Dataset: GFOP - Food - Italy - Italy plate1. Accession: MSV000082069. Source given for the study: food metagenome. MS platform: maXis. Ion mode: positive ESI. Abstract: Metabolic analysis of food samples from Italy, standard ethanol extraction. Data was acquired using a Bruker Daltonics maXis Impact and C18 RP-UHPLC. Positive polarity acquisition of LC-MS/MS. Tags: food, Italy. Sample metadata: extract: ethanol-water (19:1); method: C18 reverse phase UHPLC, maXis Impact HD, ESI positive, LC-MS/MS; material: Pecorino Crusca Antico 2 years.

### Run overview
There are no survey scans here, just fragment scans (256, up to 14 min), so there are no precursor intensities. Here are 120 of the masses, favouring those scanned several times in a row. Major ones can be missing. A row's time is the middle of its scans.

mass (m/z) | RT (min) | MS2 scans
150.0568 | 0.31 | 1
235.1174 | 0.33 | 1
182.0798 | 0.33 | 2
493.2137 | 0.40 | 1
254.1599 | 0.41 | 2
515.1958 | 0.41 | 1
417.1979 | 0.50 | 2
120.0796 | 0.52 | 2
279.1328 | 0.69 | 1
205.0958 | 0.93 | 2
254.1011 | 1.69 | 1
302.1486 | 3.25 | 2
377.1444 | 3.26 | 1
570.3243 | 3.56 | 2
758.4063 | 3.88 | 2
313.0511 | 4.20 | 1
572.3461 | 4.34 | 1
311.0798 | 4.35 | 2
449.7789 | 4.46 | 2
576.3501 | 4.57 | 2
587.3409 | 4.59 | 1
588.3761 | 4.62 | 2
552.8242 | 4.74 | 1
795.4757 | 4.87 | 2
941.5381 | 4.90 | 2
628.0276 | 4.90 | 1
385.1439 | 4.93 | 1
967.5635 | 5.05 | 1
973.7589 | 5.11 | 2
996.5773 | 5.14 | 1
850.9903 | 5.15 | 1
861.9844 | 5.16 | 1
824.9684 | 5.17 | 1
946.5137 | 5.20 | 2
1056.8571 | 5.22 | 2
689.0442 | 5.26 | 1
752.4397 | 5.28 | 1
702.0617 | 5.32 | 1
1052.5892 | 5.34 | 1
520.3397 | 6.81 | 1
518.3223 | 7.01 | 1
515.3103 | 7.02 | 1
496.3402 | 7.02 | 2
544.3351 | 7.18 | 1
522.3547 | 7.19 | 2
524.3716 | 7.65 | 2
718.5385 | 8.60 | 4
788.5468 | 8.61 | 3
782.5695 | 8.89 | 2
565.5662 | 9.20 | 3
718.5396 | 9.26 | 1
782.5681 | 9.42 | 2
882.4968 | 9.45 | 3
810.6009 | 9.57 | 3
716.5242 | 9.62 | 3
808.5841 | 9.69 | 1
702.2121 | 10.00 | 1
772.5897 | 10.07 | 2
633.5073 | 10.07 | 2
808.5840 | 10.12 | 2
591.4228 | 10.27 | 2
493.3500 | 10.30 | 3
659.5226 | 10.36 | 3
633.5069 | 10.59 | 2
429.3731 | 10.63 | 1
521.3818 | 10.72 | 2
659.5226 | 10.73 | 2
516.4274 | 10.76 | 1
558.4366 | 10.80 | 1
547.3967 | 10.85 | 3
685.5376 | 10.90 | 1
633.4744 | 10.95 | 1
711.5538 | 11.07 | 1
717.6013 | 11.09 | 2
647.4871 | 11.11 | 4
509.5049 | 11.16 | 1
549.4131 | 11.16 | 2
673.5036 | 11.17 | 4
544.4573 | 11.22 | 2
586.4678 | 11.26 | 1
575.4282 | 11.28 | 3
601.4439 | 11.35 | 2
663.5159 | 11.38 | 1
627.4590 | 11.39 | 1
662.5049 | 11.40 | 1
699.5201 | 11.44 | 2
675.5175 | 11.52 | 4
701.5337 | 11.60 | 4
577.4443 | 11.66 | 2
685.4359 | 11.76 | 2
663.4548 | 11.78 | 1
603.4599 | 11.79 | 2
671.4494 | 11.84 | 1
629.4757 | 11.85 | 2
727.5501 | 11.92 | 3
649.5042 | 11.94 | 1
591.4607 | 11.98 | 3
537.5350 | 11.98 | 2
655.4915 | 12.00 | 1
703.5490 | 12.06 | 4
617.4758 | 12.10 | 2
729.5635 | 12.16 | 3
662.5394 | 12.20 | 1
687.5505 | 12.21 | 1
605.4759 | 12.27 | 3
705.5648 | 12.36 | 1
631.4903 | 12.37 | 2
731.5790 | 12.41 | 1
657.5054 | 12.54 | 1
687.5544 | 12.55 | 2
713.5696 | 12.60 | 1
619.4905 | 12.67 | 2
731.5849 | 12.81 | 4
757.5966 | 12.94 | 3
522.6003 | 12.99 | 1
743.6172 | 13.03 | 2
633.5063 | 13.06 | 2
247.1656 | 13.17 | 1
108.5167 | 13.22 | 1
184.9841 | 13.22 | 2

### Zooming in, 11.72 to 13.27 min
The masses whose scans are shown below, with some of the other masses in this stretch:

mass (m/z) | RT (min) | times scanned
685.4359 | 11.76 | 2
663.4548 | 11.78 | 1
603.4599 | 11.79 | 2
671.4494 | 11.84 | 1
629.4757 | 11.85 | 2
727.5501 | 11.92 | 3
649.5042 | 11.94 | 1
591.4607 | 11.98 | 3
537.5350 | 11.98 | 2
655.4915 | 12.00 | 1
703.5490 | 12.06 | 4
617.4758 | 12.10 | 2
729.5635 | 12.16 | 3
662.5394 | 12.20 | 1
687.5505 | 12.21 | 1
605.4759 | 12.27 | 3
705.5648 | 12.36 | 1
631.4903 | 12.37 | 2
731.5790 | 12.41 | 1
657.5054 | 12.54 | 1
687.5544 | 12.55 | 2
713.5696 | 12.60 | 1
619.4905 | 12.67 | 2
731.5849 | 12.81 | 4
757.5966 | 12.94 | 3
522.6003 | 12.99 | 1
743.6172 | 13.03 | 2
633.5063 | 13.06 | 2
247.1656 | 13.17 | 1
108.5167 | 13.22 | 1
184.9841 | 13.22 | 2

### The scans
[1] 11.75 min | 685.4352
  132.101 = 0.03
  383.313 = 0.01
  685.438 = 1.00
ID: Ion formula probably C42H63NaO4P+. This ion alone may not settle the call.

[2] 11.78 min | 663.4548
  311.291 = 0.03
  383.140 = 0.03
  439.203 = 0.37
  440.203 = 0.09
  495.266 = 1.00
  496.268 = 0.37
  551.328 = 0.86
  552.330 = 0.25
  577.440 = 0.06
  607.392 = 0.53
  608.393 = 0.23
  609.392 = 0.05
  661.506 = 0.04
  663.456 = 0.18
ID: Neutral formula C42H63O4P ([M+H]+); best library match Tris(2,4-di-tert-butylphenyl)phosphate, SMILES c1cc(OP(=O)(Oc2ccc(C(C)(C)C)cc2C(C)(C)C)Oc2ccc(C(C)(C)C)cc2C(C)(C)C)c(C(C)(C)C)cc1C(C)(C)C. Stereochemistry is not determined. (Organic phosphoric acids and derivatives).
Peak assignments: 663.456 precursor; 607.392 C38H56O4P+; 551.328 C34H48O4P+; 495.266 C30H40O4P+; 439.203 C26H32O4P+; 383.140 C22H24O4P+

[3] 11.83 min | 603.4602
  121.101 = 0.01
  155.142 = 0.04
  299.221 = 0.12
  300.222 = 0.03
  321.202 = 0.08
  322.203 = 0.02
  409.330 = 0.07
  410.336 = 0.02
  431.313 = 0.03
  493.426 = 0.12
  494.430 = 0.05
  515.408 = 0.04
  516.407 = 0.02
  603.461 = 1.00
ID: Ion formula probably C35H64NaO6+.
Peak assignments: 603.461 precursor; 493.426 C31H57O4+; 431.313 C25H44NaO4+; 299.221 C17H31O4+; 155.142 C10H19O+; 121.101 C9H13+

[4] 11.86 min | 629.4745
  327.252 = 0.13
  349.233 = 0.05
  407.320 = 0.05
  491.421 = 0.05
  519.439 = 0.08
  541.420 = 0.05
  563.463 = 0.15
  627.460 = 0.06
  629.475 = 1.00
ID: Ion formula probably C37H66NaO6+.

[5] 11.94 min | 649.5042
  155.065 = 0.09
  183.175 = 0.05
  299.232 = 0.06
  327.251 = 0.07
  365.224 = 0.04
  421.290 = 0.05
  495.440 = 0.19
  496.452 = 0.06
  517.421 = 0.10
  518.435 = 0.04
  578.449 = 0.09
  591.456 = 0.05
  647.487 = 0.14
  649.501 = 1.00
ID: Ion formula probably C37H70NaO7+.
Peak assignments: 649.501 precursor; 517.421 C31H58NaO4+; 421.290 C23H42NaO5+; 365.224 C19H34NaO5+; 183.175 C12H23O+; 155.065 C6H12NaO3+

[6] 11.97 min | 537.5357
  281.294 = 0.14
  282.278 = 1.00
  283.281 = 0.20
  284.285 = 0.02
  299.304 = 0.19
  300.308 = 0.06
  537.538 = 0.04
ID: Tentatively N-[2-(hexadecanoylamino)ethyl]hexadecanamide, CCCCCCCCCCCCCCCC(=O)NCCNC(=O)CCCCCCCCCCCCCCC or a related isomer (C34H68N2O2, [M+H]+). Estimated probability 0.68. Likely class: Fatty Acyls.
Peak assignments: 537.538 precursor; 299.304 C18H39N2O+; 282.278 C18H36NO+; 281.294 C18H37N2+

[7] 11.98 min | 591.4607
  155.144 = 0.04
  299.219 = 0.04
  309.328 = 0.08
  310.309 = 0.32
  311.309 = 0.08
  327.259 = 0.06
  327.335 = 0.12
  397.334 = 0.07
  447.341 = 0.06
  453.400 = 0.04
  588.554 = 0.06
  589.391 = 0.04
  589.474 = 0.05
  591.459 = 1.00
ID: Ion formula probably C34H64NaO6+. A better scan would help confirm this.

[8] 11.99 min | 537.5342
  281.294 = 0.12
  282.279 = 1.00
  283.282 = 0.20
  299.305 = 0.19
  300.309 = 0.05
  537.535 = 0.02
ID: Tentatively N-[2-(hexadecanoylamino)ethyl]hexadecanamide, CCCCCCCCCCCCCCCC(=O)NCCNC(=O)CCCCCCCCCCCCCCC or a related isomer (C34H68N2O2, [M+H]+). Estimated probability 0.68.
Peak assignments: 537.535 precursor; 299.305 C18H39N2O+; 282.279 C18H36NO+; 281.294 C18H37N2+

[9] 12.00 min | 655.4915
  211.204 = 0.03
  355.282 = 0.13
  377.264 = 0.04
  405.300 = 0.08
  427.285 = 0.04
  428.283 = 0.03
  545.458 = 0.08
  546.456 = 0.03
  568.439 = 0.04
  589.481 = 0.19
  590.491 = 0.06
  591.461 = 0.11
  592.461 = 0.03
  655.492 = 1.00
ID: C39H68NaO6+; most likely C39H68O6 as [M+Na]+. No structure assigned. Estimated probability 0.79. Likely class: Glycerolipids.
Peak assignments: 655.492 precursor; 545.458 C35H61O4+; 405.300 C25H41O4+; 211.204 C14H27O+

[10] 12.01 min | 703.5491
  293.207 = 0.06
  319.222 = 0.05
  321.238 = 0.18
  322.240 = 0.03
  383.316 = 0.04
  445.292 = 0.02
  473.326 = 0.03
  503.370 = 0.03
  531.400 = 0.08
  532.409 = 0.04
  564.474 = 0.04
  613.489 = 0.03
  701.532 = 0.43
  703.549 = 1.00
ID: Ion formula probably C41H76NaO7+.

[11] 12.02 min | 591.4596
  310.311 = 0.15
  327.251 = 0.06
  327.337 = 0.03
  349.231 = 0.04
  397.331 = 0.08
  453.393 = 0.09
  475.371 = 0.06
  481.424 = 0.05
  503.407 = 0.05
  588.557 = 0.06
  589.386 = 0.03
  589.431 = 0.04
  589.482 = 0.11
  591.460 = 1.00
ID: Ion formula C34H64NaO6+; adduct and structure open. Estimated probability 0.91. Likely class: Glycerolipids.
Peak assignments: 591.460 precursor; 475.371 C28H52NaO4+; 397.331 C24H45O4+; 349.231 C19H34NaO4+

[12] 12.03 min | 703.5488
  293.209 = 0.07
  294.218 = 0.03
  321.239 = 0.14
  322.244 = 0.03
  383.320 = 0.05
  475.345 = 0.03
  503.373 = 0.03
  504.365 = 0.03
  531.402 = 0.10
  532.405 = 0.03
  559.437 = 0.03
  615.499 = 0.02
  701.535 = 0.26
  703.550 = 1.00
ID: Ion formula probably C41H76NaO7+.

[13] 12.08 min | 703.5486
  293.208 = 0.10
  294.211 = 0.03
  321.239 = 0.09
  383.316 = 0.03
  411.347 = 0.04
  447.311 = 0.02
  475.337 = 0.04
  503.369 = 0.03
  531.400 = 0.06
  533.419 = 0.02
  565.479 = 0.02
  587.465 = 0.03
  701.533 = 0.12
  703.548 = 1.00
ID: Ion formula probably C41H76NaO7+. Estimated probability 0.68.
Peak assignments: 703.548 precursor; 587.465 C35H64NaO5+; 531.400 C31H56NaO5+; 503.369 C29H52NaO5+; 475.337 C27H48NaO5+; 411.347 C25H47O4+; 383.316 C23H43O4+
Chance of each structure for C41H76O7 [M+Na]+: CCCCCCC(O)CC=CCCCCCCCC(=O)OCCOC(C)COC(=O)CCCCCCCC=CCC(O)CCCCCC, p=0.13; CCCCCCC(O)CC=CCCCCCCCC(=O)OCC(C)(CO)COC(=O)CCCCCCCC=CCC(O)CCCCCC (in silico), p=0.07; none of these, p=0.80

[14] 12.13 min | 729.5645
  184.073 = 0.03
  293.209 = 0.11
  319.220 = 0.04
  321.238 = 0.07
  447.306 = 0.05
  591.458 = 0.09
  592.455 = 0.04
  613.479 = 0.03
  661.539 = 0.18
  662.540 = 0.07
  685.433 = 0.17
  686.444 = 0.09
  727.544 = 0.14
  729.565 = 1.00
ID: Ion formula probably C43H78NaO7+.
Peak assignments: 729.565 precursor; 613.479 C37H66NaO5+; 319.220 C18H32NaO3+

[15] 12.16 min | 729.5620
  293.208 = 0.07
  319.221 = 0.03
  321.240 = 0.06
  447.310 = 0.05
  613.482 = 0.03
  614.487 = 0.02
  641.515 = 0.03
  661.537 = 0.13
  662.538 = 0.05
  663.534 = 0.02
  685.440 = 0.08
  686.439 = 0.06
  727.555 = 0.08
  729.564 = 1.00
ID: Ion formula probably C43H78NaO7+.
Peak assignments: 729.564 precursor; 613.482 C37H66NaO5+; 447.310 C27H43O5+

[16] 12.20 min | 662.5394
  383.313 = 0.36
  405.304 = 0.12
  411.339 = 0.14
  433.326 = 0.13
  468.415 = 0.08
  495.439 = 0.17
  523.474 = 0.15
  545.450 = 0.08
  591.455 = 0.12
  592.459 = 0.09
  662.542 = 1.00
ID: Formula candidates: C40H72NO6+ 0.22. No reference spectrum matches.

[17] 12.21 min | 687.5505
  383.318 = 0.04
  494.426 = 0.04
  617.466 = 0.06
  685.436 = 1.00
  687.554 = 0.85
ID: Ion formula C41H76NaO6+; adduct and structure open. A better scan would help confirm this.

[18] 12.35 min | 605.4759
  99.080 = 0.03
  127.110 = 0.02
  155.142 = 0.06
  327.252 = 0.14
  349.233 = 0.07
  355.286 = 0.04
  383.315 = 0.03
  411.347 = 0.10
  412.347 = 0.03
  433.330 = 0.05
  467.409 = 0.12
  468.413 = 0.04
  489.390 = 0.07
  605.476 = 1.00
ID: C35H66NaO6+; most likely C35H66O6 as [M+Na]+. No structure assigned. Estimated probability 0.98. Likely class: Glycerolipids.
Peak assignments: 605.476 precursor; 489.390 C29H54NaO4+; 467.409 C29H55O4+; 433.330 C25H46NaO4+; 411.347 C25H47O4+; 355.286 C21H39O4+; 349.233 C19H34NaO4+; 327.252 C19H35O4+; 155.142 C10H19O+; 127.110 C8H15O+; 99.080 C6H11O+

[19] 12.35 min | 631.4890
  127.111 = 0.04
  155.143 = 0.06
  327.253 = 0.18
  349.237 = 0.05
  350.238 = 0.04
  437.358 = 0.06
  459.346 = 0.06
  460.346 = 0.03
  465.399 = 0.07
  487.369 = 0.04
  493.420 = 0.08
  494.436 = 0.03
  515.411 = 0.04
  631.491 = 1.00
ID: Ion formula probably C37H68NaO6+.
Peak assignments: 631.491 precursor; 487.369 C29H52NaO4+; 465.399 C31H54NaO+; 459.346 C27H48NaO4+; 349.237 C21H33O4+; 327.253 C19H35O4+; 155.143 C10H19O+; 127.111 C8H15O+

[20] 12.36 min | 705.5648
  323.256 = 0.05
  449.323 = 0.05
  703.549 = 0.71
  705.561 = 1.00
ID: Ion formula probably C41H78NaO7+. A better scan would help confirm this.

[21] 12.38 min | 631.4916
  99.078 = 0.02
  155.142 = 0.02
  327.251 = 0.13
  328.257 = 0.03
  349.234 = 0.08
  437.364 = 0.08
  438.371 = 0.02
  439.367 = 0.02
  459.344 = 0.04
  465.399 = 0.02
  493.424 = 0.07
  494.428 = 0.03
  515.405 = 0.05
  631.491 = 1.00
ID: Ion formula probably C37H68NaO6+.
Peak assignments: 631.491 precursor; 515.405 C31H56NaO4+; 465.399 C31H54NaO+; 459.344 C27H48NaO4+; 437.364 C27H49O4+; 155.142 C10H19O+; 99.078 C6H11O+

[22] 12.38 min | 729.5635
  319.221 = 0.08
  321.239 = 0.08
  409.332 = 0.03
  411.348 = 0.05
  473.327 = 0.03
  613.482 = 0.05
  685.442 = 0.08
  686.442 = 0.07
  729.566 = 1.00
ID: Ion formula probably C43H78NaO7+.
Peak assignments: 729.566 precursor; 613.482 C37H66NaO5+; 411.348 C25H47O4+; 409.332 C25H45O4+

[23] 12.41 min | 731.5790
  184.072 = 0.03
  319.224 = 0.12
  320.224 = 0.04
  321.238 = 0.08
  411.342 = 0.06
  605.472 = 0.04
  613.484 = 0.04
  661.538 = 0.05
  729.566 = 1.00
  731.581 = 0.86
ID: Formula candidates: C45H79O7+ 0.46. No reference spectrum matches.

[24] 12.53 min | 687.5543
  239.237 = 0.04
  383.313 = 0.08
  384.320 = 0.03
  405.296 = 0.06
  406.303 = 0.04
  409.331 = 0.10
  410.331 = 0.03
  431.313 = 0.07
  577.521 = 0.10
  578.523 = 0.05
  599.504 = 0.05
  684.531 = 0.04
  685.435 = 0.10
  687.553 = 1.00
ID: C41H76NaO6+; most likely C41H76O6 as [M+Na]+. No structure assigned. Estimated probability 0.99. Likely class: Glycerolipids.
Peak assignments: 687.553 precursor; 599.504 C39H67O4+; 577.521 C39H70NaO+; 431.313 C25H44NaO4+; 409.331 C25H45O4+; 239.237 C16H31O+

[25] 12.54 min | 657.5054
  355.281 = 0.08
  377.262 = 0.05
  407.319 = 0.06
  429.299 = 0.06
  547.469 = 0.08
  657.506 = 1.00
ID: C39H70NaO6+; most likely C39H70O6 as [M+Na]+. No structure assigned. Estimated probability 0.86. Likely class: Glycerolipids. A better scan would help confirm this.
Peak assignments: 657.506 precursor; 429.299 C25H42NaO4+

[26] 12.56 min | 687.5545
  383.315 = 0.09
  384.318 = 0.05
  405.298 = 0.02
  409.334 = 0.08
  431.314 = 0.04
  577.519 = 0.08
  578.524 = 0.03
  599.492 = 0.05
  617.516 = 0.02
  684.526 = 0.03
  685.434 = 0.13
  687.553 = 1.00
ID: Ion formula C41H76NaO6+; adduct and structure open. Estimated probability 1.00. Likely class: Glycerolipids.
Peak assignments: 687.553 precursor; 431.314 C25H44NaO4+; 383.315 C23H43O4+

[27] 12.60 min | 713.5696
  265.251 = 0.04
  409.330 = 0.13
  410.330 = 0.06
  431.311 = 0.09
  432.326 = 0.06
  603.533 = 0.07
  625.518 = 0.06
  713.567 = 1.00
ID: C43H78NaO6+; most likely C43H78O6 as [M+Na]+. No structure assigned. Estimated probability 0.96. Likely class: Glycerolipids.

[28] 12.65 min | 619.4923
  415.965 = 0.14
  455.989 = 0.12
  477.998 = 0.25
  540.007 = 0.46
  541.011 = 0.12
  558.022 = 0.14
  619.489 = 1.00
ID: Ion formula C36H68NaO6+; adduct and structure open. A better scan would help confirm this. Much of the strong signal is not assigned to this ion.

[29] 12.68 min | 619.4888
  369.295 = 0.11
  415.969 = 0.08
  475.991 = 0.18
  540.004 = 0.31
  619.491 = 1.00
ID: Ion formula C36H68NaO6+; adduct and structure open. A better scan would help confirm this.

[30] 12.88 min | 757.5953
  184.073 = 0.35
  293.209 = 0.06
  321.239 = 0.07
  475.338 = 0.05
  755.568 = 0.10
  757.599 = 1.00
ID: Formula candidates: C47H81O7+ 0.21. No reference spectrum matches.

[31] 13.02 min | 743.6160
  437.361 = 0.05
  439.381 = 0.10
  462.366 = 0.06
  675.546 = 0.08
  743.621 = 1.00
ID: Ion formula probably C47H83O6+. Estimated probability 0.74.
Peak assignments: 743.621 precursor; 675.546 C42H75O6+; 437.361 C27H49O4+

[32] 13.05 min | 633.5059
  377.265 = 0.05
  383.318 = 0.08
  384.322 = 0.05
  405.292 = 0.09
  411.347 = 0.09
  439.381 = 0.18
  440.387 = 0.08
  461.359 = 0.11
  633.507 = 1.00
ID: Ion formula C37H70NaO6+; adduct and structure open. Estimated probability 1.00.
Peak assignments: 633.507 precursor; 461.359 C27H50NaO4+; 411.347 C25H47O4+; 405.292 C23H42NaO4+; 377.265 C21H38NaO4+

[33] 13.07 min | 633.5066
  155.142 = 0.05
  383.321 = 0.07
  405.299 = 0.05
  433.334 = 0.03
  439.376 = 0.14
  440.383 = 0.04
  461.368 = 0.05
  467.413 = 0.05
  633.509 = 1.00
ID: Ion formula probably C37H70NaO6+.
Peak assignments: 633.509 precursor; 405.299 C23H42NaO4+; 155.142 C10H19O+

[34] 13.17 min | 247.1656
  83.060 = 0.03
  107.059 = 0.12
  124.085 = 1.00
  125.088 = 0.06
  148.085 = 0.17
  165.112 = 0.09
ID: Ion formula probably C12H19N6+. Estimated probability 0.74.
Peak assignments: 165.112 C8H13N4+; 148.085 C8H10N3+; 124.085 C6H10N3+; 107.059 C6H7N2+

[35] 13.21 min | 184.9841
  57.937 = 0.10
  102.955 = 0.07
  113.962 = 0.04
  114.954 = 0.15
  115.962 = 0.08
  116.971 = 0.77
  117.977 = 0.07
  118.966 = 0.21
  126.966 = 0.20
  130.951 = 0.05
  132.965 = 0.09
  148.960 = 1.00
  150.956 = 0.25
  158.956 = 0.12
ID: Reads as inorganic or metal-containing ion. Estimated probability 0.80.

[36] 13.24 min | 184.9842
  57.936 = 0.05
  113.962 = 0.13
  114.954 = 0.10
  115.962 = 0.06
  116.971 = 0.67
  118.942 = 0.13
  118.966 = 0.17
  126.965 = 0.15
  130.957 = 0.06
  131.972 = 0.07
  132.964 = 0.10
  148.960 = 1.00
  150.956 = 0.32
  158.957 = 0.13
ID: Reads as inorganic or metal-containing ion. Estimated probability 0.80.

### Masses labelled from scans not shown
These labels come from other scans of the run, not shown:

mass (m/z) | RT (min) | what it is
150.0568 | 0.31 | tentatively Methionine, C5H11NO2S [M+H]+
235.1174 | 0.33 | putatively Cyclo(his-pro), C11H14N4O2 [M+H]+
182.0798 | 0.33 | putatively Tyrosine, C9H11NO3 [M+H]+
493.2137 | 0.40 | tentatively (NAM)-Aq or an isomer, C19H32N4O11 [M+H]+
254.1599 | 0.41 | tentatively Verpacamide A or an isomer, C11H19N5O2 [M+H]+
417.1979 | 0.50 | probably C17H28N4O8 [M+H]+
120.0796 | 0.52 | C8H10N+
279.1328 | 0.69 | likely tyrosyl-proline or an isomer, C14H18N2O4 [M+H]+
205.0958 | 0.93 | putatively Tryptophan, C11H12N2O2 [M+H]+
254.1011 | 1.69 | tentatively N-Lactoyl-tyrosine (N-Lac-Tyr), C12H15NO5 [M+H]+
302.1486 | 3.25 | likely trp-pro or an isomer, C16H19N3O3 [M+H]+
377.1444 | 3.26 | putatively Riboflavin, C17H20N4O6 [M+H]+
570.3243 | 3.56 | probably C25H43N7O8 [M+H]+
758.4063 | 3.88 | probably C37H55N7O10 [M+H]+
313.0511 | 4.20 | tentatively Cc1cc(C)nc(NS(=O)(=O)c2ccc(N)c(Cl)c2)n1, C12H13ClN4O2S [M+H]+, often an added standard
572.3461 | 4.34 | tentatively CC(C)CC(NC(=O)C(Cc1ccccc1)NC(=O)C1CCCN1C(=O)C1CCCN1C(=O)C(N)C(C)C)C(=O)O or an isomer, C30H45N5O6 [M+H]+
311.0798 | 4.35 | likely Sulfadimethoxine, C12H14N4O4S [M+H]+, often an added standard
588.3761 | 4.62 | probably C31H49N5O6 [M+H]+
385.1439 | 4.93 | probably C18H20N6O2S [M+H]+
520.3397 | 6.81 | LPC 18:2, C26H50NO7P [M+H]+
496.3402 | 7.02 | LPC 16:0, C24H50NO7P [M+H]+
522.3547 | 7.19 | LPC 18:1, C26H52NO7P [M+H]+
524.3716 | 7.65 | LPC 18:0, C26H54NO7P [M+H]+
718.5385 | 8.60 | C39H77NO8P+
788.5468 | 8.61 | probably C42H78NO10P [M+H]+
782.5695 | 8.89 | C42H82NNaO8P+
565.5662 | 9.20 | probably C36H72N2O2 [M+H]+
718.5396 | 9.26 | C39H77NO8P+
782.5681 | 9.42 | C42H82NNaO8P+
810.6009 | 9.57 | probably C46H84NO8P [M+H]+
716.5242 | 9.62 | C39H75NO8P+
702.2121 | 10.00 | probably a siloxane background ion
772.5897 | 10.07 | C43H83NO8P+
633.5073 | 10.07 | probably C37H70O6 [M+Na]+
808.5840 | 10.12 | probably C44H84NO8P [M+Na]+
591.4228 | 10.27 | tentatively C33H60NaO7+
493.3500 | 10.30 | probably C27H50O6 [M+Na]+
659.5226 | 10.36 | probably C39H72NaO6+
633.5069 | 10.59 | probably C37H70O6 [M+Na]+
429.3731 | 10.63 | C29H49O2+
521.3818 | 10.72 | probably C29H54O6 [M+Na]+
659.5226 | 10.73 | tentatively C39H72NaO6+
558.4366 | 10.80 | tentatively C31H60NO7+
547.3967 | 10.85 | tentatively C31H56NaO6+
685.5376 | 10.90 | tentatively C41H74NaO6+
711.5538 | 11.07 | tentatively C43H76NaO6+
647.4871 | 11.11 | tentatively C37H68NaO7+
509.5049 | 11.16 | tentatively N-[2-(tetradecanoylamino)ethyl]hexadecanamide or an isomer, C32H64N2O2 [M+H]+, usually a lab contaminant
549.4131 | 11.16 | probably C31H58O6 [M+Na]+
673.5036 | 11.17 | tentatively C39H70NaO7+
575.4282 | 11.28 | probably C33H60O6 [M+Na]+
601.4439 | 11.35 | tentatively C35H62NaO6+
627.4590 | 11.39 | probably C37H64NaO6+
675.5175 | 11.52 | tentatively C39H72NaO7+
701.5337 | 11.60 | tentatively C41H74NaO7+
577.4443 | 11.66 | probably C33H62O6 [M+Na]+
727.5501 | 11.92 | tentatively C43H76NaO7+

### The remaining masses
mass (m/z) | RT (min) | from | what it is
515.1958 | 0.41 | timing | probably [M+Na]+ of the molecule that gives 493.2137 (tentatively (NAM)-Aq or an isomer)
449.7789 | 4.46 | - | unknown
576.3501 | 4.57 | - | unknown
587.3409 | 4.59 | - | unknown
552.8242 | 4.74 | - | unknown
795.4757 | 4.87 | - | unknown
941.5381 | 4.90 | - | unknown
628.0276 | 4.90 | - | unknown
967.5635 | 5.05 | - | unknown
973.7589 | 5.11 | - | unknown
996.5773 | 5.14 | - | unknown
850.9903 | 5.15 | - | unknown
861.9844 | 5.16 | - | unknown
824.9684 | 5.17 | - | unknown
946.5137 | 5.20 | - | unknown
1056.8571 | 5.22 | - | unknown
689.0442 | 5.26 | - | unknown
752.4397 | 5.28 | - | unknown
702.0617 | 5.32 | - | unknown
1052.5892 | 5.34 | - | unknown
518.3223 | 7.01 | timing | probably [M+Na]+ of the molecule that gives 496.3402 (LPC 16:0)
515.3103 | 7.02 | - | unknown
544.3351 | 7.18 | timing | probably [M+Na]+ of the molecule that gives 522.3547 (LPC 18:1)
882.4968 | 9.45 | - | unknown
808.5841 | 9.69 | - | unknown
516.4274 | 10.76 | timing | probably [M+NH4]+ of the molecule that gives 521.3818 (C29H54O6)
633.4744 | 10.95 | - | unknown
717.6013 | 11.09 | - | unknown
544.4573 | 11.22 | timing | probably [M+NH4]+ of the molecule that gives 549.4131 (C31H58O6)
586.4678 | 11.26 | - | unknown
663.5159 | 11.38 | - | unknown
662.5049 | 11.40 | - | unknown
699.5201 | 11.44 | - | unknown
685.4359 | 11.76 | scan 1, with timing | probably [M+Na]+ of the molecule that gives 663.4548 (putatively Tris(2,4-di-tert-butylphenyl)phosphate), usually a lab contaminant
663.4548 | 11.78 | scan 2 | putatively Tris(2,4-di-tert-butylphenyl)phosphate, C42H63O4P [M+H]+, usually a lab contaminant
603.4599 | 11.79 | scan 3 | tentatively C35H64NaO6+
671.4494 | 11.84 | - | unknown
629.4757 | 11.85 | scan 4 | tentatively C37H66NaO6+
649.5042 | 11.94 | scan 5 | tentatively C37H70NaO7+
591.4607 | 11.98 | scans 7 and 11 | tentatively C34H64NaO6+
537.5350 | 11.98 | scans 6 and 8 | tentatively N-[2-(hexadecanoylamino)ethyl]hexadecanamide or an isomer, C34H68N2O2 [M+H]+, usually a lab contaminant
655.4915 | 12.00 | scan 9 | probably C39H68O6 [M+Na]+
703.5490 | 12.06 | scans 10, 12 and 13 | tentatively C41H76NaO7+
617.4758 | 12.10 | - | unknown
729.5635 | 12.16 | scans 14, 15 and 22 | tentatively C43H78NaO7+
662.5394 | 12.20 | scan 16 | unknown
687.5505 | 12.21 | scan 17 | probably C41H76NaO6+
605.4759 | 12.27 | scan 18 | probably C35H66O6 [M+Na]+
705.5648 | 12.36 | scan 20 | tentatively C41H78NaO7+
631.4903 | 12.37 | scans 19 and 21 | tentatively C37H68NaO6+
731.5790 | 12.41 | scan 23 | unknown
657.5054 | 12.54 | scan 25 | probably C39H70O6 [M+Na]+
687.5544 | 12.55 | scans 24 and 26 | probably C41H76O6 [M+Na]+
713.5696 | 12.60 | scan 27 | probably C43H78O6 [M+Na]+
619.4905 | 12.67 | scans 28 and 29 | probably C36H68NaO6+ (the spectrum may be mixed)
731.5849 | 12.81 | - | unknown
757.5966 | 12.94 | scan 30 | unknown
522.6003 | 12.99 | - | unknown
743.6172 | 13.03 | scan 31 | tentatively C47H83O6+
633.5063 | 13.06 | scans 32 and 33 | C37H70NaO6+
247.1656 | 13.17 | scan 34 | tentatively C12H19N6+
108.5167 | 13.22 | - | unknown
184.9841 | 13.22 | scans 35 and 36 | probably an inorganic or metal-containing ion

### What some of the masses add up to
- At 0.40 min, 2 masses probably come from one molecule, tentatively (NAM)-Aq or an isomer (C19H32N4O11): 493.2137 [M+H]+ and 515.1958 [M+Na]+.
- At 7.02 min, 2 masses probably come from one molecule, LPC 16:0 (C24H50NO7P): 496.3402 [M+H]+ and 518.3223 [M+Na]+.
- At 7.19 min, 2 masses probably come from one molecule, LPC 18:1 (C26H52NO7P): 522.3547 [M+H]+ and 544.3351 [M+Na]+.
- At 10.72 min, 2 masses probably come from one molecule, C29H54O6: 521.3818 [M+Na]+ and 516.4274 [M+NH4]+.
- At 11.16 min, 2 masses probably come from one molecule, C31H58O6: 549.4131 [M+Na]+ and 544.4573 [M+NH4]+.
- At 11.78 min, 2 masses probably come from one molecule, putatively Tris(2,4-di-tert-butylphenyl)phosphate (C42H63O4P), usually a lab contaminant: 663.4548 [M+H]+ and 685.4359 [M+Na]+.